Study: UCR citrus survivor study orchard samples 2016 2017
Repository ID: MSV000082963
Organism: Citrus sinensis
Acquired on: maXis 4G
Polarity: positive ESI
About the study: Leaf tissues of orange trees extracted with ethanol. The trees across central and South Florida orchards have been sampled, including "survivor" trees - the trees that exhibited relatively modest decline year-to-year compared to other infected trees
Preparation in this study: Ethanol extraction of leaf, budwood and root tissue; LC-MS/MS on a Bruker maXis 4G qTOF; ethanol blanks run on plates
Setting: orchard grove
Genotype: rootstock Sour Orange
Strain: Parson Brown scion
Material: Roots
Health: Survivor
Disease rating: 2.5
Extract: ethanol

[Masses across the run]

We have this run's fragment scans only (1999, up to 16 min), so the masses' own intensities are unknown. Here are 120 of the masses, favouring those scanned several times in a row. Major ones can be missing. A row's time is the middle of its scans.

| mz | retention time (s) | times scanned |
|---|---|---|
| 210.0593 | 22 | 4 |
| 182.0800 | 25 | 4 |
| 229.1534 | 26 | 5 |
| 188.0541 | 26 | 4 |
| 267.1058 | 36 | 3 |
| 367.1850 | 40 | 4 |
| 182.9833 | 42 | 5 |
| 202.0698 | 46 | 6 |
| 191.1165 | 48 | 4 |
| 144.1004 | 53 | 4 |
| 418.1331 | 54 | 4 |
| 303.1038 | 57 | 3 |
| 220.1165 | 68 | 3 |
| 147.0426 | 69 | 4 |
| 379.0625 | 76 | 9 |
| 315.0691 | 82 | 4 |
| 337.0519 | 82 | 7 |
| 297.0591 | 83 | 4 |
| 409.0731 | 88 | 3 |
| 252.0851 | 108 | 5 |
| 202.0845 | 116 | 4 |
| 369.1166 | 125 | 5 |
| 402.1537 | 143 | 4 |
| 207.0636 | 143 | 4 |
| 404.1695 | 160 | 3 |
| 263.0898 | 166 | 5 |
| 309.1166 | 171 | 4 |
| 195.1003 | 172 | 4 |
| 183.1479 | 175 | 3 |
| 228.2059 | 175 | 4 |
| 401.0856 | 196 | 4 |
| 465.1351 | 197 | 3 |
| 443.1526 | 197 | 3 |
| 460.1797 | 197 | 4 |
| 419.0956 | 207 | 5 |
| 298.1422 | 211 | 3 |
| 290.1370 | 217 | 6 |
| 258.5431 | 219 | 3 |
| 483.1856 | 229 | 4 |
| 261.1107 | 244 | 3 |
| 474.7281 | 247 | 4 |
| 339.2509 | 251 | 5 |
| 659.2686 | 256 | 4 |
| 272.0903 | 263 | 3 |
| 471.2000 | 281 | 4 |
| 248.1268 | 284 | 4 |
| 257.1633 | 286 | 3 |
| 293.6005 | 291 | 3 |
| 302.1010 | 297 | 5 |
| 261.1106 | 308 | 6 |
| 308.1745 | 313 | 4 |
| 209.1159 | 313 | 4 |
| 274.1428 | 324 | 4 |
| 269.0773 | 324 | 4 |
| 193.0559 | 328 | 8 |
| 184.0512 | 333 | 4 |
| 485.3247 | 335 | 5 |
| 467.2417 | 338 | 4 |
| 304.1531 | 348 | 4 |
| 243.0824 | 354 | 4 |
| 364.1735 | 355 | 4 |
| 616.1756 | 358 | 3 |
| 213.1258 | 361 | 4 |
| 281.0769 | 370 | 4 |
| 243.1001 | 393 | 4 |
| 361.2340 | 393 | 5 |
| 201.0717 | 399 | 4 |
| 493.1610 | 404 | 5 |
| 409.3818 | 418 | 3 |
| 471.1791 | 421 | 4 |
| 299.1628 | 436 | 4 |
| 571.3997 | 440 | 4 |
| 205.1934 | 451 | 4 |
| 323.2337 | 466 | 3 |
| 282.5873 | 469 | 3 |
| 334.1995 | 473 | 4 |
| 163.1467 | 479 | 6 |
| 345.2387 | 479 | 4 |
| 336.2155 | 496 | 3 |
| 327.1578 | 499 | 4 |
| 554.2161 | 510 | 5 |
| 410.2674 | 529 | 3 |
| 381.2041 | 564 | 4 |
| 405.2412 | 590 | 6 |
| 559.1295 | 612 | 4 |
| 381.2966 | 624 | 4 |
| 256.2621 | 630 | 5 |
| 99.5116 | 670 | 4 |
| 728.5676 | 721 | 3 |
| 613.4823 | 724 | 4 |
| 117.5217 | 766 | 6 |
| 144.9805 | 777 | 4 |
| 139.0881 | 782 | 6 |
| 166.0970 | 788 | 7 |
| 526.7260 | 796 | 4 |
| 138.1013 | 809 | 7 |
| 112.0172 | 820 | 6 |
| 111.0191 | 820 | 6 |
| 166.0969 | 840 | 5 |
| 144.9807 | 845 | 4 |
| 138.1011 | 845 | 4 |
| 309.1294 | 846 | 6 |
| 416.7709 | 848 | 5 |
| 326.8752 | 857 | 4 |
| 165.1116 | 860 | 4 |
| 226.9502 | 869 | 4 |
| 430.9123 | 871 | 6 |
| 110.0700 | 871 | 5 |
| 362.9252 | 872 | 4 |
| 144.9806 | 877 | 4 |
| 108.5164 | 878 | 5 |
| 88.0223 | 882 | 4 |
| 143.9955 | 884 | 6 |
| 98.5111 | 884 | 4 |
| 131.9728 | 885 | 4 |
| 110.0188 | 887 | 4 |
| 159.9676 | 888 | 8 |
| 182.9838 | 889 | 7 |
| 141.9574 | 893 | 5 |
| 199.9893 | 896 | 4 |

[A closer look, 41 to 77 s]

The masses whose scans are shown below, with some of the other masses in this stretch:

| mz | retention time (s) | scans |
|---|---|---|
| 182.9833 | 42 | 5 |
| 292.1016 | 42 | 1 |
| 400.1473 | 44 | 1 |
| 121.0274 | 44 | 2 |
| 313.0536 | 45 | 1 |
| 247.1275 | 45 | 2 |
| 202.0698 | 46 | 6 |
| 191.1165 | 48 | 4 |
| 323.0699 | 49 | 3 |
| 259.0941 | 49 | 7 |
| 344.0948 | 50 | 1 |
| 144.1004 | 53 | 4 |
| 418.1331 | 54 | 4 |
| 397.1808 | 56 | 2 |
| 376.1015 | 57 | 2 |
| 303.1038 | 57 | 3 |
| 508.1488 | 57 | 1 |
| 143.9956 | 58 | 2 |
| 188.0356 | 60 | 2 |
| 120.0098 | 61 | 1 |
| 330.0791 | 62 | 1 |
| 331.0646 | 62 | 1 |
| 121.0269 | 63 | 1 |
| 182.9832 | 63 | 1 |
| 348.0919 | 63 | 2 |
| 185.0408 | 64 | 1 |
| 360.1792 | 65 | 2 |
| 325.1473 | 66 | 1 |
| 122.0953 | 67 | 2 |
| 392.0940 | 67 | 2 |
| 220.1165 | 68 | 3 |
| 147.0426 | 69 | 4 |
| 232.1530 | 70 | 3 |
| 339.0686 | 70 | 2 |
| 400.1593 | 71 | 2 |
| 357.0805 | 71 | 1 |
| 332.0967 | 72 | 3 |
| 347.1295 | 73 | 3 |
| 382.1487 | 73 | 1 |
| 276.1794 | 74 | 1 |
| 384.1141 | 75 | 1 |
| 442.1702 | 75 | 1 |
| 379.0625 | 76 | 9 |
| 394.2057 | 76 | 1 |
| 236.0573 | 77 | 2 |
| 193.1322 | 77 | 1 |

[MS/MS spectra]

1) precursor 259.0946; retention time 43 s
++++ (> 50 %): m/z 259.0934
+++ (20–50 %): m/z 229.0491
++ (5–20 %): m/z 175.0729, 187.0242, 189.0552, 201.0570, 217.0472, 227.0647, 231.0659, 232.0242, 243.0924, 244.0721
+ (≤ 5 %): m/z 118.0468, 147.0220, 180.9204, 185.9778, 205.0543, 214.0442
Composition C15H15O4+; not identified further. A better scan would help confirm this.

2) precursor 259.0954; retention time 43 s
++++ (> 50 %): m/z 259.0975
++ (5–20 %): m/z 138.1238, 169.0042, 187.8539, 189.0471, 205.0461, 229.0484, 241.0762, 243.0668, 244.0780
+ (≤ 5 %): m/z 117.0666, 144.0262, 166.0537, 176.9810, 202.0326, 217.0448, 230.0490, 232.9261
Not annotated.

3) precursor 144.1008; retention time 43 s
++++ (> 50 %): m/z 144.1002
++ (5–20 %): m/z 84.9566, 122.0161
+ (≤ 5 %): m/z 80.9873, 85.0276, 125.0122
Ion formula probably C7H14NO2+. A better scan would help confirm this.

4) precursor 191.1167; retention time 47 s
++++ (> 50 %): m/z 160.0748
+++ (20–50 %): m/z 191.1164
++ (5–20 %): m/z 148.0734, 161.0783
[M+H]+ of C11H14N2O, probably N-Methylserotonin, CNCCc1c[nH]c2ccc(O)cc12. (p = 0.77). Class: Indoles and derivatives.
Peak formulas, by exact mass: m/z 148.0734 C9H10NO+ (loss of C2H5N); m/z 160.0748 C10H10NO+ (loss of CH5N); m/z 191.1164 C11H15N2O+ (precursor)
Structure candidates for C11H14N2O [M+H]+, most likely first: N-Methylserotonin, CNCCc1c[nH]c2ccc(O)cc12 (0.77); none of these (0.23)

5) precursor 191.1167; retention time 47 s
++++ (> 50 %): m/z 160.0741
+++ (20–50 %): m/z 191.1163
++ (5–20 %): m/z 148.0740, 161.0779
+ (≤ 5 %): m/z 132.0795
[M+H]+ of C11H14N2O, probably N-Methylserotonin, CNCCc1c[nH]c2ccc(O)cc12. (p = 0.78). Class: Indoles and derivatives.
Peak formulas, by exact mass: m/z 132.0795 C9H10N+ (loss of C2H5NO); m/z 148.0740 C9H10NO+ (loss of C2H5N); m/z 160.0741 C10H10NO+ (loss of CH5N); m/z 191.1163 C11H15N2O+ (precursor)
Structure candidates for C11H14N2O [M+H]+, most likely first: N-Methylserotonin, CNCCc1c[nH]c2ccc(O)cc12 (0.78); none of these (0.22)

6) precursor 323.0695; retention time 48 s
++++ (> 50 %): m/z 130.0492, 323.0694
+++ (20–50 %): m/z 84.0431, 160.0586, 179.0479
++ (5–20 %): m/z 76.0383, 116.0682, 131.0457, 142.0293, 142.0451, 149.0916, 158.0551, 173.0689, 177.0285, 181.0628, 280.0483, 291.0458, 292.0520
Small ions: 116.0682 C5H10NO2+, 76.0383 C2H6NO2+.

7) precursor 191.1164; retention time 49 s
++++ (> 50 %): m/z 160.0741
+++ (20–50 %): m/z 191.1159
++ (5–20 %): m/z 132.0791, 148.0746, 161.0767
[M+H]+ of C11H14N2O, probably N-Methylserotonin, CNCCc1c[nH]c2ccc(O)cc12. (p = 0.78). Class: Indoles and derivatives.
Peak formulas, by exact mass: m/z 132.0791 C9H10N+ (loss of C2H5NO); m/z 148.0746 C9H10NO+ (loss of C2H5N); m/z 160.0741 C10H10NO+ (loss of CH5N); m/z 191.1159 C11H15N2O+ (precursor)
Structure candidates for C11H14N2O [M+H]+, most likely first: N-Methylserotonin, CNCCc1c[nH]c2ccc(O)cc12 (0.78); none of these (0.22)

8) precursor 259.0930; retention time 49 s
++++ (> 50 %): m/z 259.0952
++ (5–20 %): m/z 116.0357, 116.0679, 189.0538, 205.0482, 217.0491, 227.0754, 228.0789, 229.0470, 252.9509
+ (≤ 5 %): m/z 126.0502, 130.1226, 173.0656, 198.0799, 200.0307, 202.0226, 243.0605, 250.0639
Small ions: 130.1226 C7H16NO+.

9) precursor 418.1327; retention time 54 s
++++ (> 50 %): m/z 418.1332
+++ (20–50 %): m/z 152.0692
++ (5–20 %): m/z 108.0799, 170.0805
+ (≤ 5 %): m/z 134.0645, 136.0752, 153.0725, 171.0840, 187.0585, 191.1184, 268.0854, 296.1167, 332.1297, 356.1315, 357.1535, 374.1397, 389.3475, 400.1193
Tentatively Cc1ncc(COC2OC(COC(=O)CC(=O)O)C(O)C(O)C2O)c(CO)c1O or a related isomer (C17H23NO11, [M+H]+). A better scan would help confirm this. (p = 0.66).
Peak formulas, by exact mass: m/z 108.0799 C7H10N+; m/z 136.0752 C8H10NO+; m/z 152.0692 C8H10NO2+; m/z 170.0805 C8H12NO3+; m/z 187.0585 C8H11O5+; m/z 332.1297 C14H22NO8+ (loss of C3H2O3); m/z 356.1315 C16H22NO8+ (loss of CH2O3); m/z 374.1397 C16H24NO9+ (loss of CO2); m/z 400.1193 C17H22NO10+ (loss of H2O); m/z 418.1332 C17H24NO11+ (precursor)

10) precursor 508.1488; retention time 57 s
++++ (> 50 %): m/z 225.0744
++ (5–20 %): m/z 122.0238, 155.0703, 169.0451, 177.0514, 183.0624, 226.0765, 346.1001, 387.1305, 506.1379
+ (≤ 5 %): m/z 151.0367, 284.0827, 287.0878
Ion C20H30NO12S+, likely [M+H]+ of C20H29NO12S; structure open. (p = 0.91).
Peak formulas, by exact mass: m/z 122.0238 C6H4NO2+; m/z 151.0367 C8H7O3+; m/z 155.0703 C8H11O3+; m/z 183.0624 C9H11O4+; m/z 225.0744 C11H13O5+; m/z 387.1305 C14H27O10S+
Structure candidates for C20H29NO12S [M+H]+, most likely first: COc1cc(C(CC(=O)O)SCC(N)C(=O)OC2OC(CO)C(O)C(O)C2O)cc(OC)c1O (in silico) (0.11); COc1cc(C(CC(=O)OC2OC(CO)C(O)C(O)C2O)SCC(N)C(=O)O)cc(OC)c1O (in silico) (0.03); none of these (0.86)

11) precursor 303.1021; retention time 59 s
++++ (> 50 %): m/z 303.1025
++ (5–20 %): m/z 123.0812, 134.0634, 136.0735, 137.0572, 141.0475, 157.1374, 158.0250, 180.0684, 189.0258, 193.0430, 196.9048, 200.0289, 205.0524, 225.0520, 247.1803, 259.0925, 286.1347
Neutral losses: C6H6 to 225.0520, C6H10O5 to 141.0475.

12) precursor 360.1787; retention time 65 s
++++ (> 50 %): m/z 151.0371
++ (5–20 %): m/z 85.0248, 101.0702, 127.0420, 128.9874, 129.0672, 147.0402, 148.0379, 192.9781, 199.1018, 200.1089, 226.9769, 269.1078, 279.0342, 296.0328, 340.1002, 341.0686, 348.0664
Ion formula probably C20H26NO5+. A better scan would help confirm this. (p = 0.70).
Peak formulas, by exact mass: m/z 148.0379 C8H6NO2+; m/z 151.0371 C8H7O3+

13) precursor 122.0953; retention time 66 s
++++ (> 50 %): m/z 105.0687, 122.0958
Composition C8H12N+; not identified further. (p = 1.00). Class: Benzene and substituted derivatives.
Peak formulas, by exact mass: m/z 105.0687 C8H9+ (loss of NH3); m/z 122.0958 C8H12N+ (precursor)

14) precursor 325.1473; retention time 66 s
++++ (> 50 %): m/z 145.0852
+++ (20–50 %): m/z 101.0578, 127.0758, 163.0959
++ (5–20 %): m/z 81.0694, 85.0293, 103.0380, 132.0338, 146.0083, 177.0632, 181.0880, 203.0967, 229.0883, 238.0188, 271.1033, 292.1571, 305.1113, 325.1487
Small ions: 103.0380 C4H7O3+, 81.0694 C6H9+.

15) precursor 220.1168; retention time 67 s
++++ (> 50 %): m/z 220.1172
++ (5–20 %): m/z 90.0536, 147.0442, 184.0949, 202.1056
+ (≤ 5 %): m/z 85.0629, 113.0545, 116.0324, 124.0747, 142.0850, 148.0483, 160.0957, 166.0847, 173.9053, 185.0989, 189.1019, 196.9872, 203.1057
Tentative: pantothenic acid (C9H17NO5, [M+H]+), CC(C)(CO)C(O)C(=O)NCCC(=O)O, or a close isomer. Class: Organic oxygen compounds / Organooxygen compounds.
Peak formulas, by exact mass: m/z 85.0629 C5H9O+; m/z 90.0536 C3H8NO2+; m/z 116.0324 C4H6NO3+; m/z 124.0747 C7H10NO+; m/z 142.0850 C7H12NO2+ (loss of C2H6O3); m/z 160.0957 C7H14NO3+ (loss of C2H4O2); m/z 166.0847 C9H12NO2+ (loss of 3 H2O); m/z 184.0949 C9H14NO3+ (loss of 2 H2O); m/z 202.1056 C9H16NO4+ (loss of H2O); m/z 220.1172 C9H18NO5+ (precursor)

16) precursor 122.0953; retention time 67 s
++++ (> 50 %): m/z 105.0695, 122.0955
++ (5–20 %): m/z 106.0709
Composition C8H12N+; not identified further. (p = 0.99).
Peak formulas, by exact mass: m/z 105.0695 C8H9+ (loss of NH3); m/z 122.0955 C8H12N+ (precursor)

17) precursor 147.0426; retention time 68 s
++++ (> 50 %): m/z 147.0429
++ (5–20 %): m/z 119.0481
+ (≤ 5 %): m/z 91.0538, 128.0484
Composition C9H7O2+; not identified further. (p = 0.99).
Peak formulas, by exact mass: m/z 91.0538 C7H7+ (loss of C2O2); m/z 119.0481 C8H7O+ (loss of CO); m/z 147.0429 C9H7O2+ (precursor)

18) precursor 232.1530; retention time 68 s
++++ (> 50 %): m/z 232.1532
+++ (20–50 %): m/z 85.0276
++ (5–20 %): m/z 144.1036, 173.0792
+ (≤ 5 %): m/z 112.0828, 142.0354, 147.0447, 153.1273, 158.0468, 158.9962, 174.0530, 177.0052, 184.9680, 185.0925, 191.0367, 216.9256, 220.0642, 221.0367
Composition C11H22NO4+; not identified further. (p = 0.91).
Peak formulas, by exact mass: m/z 85.0276 C4H5O2+; m/z 153.1273 C10H17O+ (loss of CH5NO3); m/z 173.0792 C8H13O4+ (loss of C3H9N); m/z 232.1532 C11H22NO4+ (precursor)

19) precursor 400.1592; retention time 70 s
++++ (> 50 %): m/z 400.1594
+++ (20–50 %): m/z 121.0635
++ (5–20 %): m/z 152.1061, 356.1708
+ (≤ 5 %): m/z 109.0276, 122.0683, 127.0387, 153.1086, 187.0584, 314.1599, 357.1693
Ion C18H26NO9+, likely [M+H]+ of C18H25NO9; structure open. (p = 0.99). Class: Organooxygen compounds.
Peak formulas, by exact mass: m/z 109.0276 C6H5O2+; m/z 121.0635 C8H9O+; m/z 127.0387 C6H7O3+; m/z 152.1061 C9H14NO+; m/z 187.0584 C8H11O5+; m/z 400.1594 C18H26NO9+ (precursor)
Structure candidates for C18H25NO9 [M+H]+, most likely first: CNCCc1ccc(OC2OC(COC(=O)CC(=O)O)C(O)C(O)C2O)cc1 (in silico) (0.22); none of these (0.78)

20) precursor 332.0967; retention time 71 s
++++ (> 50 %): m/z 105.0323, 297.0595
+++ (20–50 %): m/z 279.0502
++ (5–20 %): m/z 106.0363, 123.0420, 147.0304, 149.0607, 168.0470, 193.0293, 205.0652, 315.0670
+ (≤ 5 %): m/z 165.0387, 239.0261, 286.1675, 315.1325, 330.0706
Ion C13H18NO9+, likely [M+NH4]+ of C13H14O9; structure open. (p = 0.95).
Peak formulas, by exact mass: m/z 105.0323 C7H5O+; m/z 123.0420 C7H7O2+; m/z 165.0387 C5H9O6+; m/z 297.0595 C13H13O8+ (loss of H2O + NH3); m/z 315.0670 C13H15O9+ (loss of NH3)
Structure candidates for C13H14O9 [M+NH4]+, most likely first: 2-benzoyloxy-3,4,5-trihydroxyhexanedioic acid, O=C(OC(C(=O)O)C(O)C(O)C(O)C(=O)O)c1ccccc1 (0.50); O=C(OC(C(O)C(=O)O)C(O)C(O)C(=O)O)c1ccccc1 (in silico) (0.04); none of these (0.46)

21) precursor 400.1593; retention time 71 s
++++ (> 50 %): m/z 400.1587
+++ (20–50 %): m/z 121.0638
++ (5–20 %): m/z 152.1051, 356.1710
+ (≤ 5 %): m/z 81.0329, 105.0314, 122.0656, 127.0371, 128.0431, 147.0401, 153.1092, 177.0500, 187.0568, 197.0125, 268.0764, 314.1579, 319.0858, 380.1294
Ion C18H26NO9+, likely [M+H]+ of C18H25NO9; structure open. (p = 0.92). Class: Organooxygen compounds.
Peak formulas, by exact mass: m/z 81.0329 C5H5O+; m/z 105.0314 C7H5O+; m/z 121.0638 C8H9O+; m/z 127.0371 C6H7O3+; m/z 152.1051 C9H14NO+; m/z 187.0568 C8H11O5+; m/z 314.1579 C15H24NO6+ (loss of C3H2O3); m/z 400.1587 C18H26NO9+ (precursor)
Structure candidates for C18H25NO9 [M+H]+, most likely first: CNCCc1ccc(OC2OC(COC(=O)CC(=O)O)C(O)C(O)C2O)cc1 (in silico) (0.22); none of these (0.78)

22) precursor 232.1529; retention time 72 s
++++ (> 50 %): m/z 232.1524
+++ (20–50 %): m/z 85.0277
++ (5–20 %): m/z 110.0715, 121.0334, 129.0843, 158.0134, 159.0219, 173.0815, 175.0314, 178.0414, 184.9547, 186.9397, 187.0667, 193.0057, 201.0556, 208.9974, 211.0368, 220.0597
Composition C11H22NO4+; not identified further. A better scan would help confirm this.

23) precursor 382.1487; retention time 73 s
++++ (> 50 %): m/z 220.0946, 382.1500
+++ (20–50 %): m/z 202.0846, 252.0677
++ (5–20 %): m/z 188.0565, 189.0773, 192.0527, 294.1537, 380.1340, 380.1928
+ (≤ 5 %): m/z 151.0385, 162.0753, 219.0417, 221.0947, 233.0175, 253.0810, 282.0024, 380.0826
Composition C18H24NO8+; not identified further. This ion alone may not settle the call. (p = 0.92).
Peak formulas, by exact mass: m/z 151.0385 C8H7O3+; m/z 162.0753 C6H12NO4+; m/z 202.0846 C12H12NO2+; m/z 220.0946 C12H14NO3+; m/z 221.0947 C16H13O+; m/z 252.0677 C8H14NO8+; m/z 382.1500 C18H24NO8+ (precursor)

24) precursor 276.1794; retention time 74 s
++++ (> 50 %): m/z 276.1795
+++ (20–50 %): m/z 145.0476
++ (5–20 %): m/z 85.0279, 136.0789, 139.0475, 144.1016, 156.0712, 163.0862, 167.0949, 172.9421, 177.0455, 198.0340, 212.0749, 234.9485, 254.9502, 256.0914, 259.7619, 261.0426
[M+H]+ of CAR 6:0;O, C13H25NO5 (rule-based lipid annotation). The places of the oxygens and of any double bond are not determined.
Peak formulas, by exact mass: m/z 85.0279 C4H5O2+; m/z 144.1016 C7H14NO2+; m/z 145.0476 C6H9O4+; m/z 276.1795 C13H26NO5+ (precursor)

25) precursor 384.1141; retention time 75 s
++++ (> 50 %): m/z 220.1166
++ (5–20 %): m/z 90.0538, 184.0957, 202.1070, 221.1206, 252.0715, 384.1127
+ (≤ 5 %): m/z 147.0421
Composition C14H18N5O8+; not identified further.

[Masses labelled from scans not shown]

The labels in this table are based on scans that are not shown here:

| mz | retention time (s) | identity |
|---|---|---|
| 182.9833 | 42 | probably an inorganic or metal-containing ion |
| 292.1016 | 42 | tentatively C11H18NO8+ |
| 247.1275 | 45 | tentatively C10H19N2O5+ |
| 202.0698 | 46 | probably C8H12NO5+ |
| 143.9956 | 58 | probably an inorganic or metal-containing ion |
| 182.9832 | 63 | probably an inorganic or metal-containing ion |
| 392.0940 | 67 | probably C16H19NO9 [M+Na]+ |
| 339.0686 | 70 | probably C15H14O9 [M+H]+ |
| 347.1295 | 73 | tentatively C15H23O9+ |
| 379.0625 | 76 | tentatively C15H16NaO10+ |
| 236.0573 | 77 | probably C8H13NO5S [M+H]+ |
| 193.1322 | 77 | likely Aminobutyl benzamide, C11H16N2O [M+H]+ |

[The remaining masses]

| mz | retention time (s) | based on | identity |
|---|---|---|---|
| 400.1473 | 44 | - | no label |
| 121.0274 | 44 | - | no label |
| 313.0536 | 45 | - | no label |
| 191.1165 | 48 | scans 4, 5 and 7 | likely N-Methylserotonin, C11H14N2O [M+H]+ |
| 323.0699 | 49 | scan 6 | no label |
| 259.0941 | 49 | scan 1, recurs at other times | probably C15H15O4+ (perhaps background, or a peak's tail) |
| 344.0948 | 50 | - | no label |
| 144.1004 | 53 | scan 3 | tentatively C7H14NO2+ |
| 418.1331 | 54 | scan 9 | tentatively Cc1ncc(COC2OC(COC(=O)CC(=O)O)C(O)C(O)C2O)c(CO)c1O or an isomer, C17H23NO11 [M+H]+ |
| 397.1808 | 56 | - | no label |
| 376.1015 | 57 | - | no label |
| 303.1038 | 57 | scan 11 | no label |
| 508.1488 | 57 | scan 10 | probably C20H29NO12S [M+H]+ |
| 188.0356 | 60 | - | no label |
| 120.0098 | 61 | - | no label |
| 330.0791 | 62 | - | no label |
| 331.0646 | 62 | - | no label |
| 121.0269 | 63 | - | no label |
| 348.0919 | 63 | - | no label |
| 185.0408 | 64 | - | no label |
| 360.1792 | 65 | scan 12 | tentatively C20H26NO5+ |
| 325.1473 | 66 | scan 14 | no label |
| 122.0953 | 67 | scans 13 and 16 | C8H12N+ |
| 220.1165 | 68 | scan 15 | tentatively pantothenic acid or an isomer, C9H17NO5 [M+H]+ |
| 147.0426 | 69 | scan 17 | C9H7O2+ |
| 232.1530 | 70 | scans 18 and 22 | C11H22NO4+ |
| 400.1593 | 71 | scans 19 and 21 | probably C18H25NO9 [M+H]+ |
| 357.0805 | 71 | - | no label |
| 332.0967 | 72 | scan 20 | probably C13H14O9 [M+NH4]+ |
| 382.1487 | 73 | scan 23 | probably C18H24NO8+ |
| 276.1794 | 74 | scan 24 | CAR 6:0;O, C13H25NO5 [M+H]+ |
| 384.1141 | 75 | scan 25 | probably C14H18N5O8+ |
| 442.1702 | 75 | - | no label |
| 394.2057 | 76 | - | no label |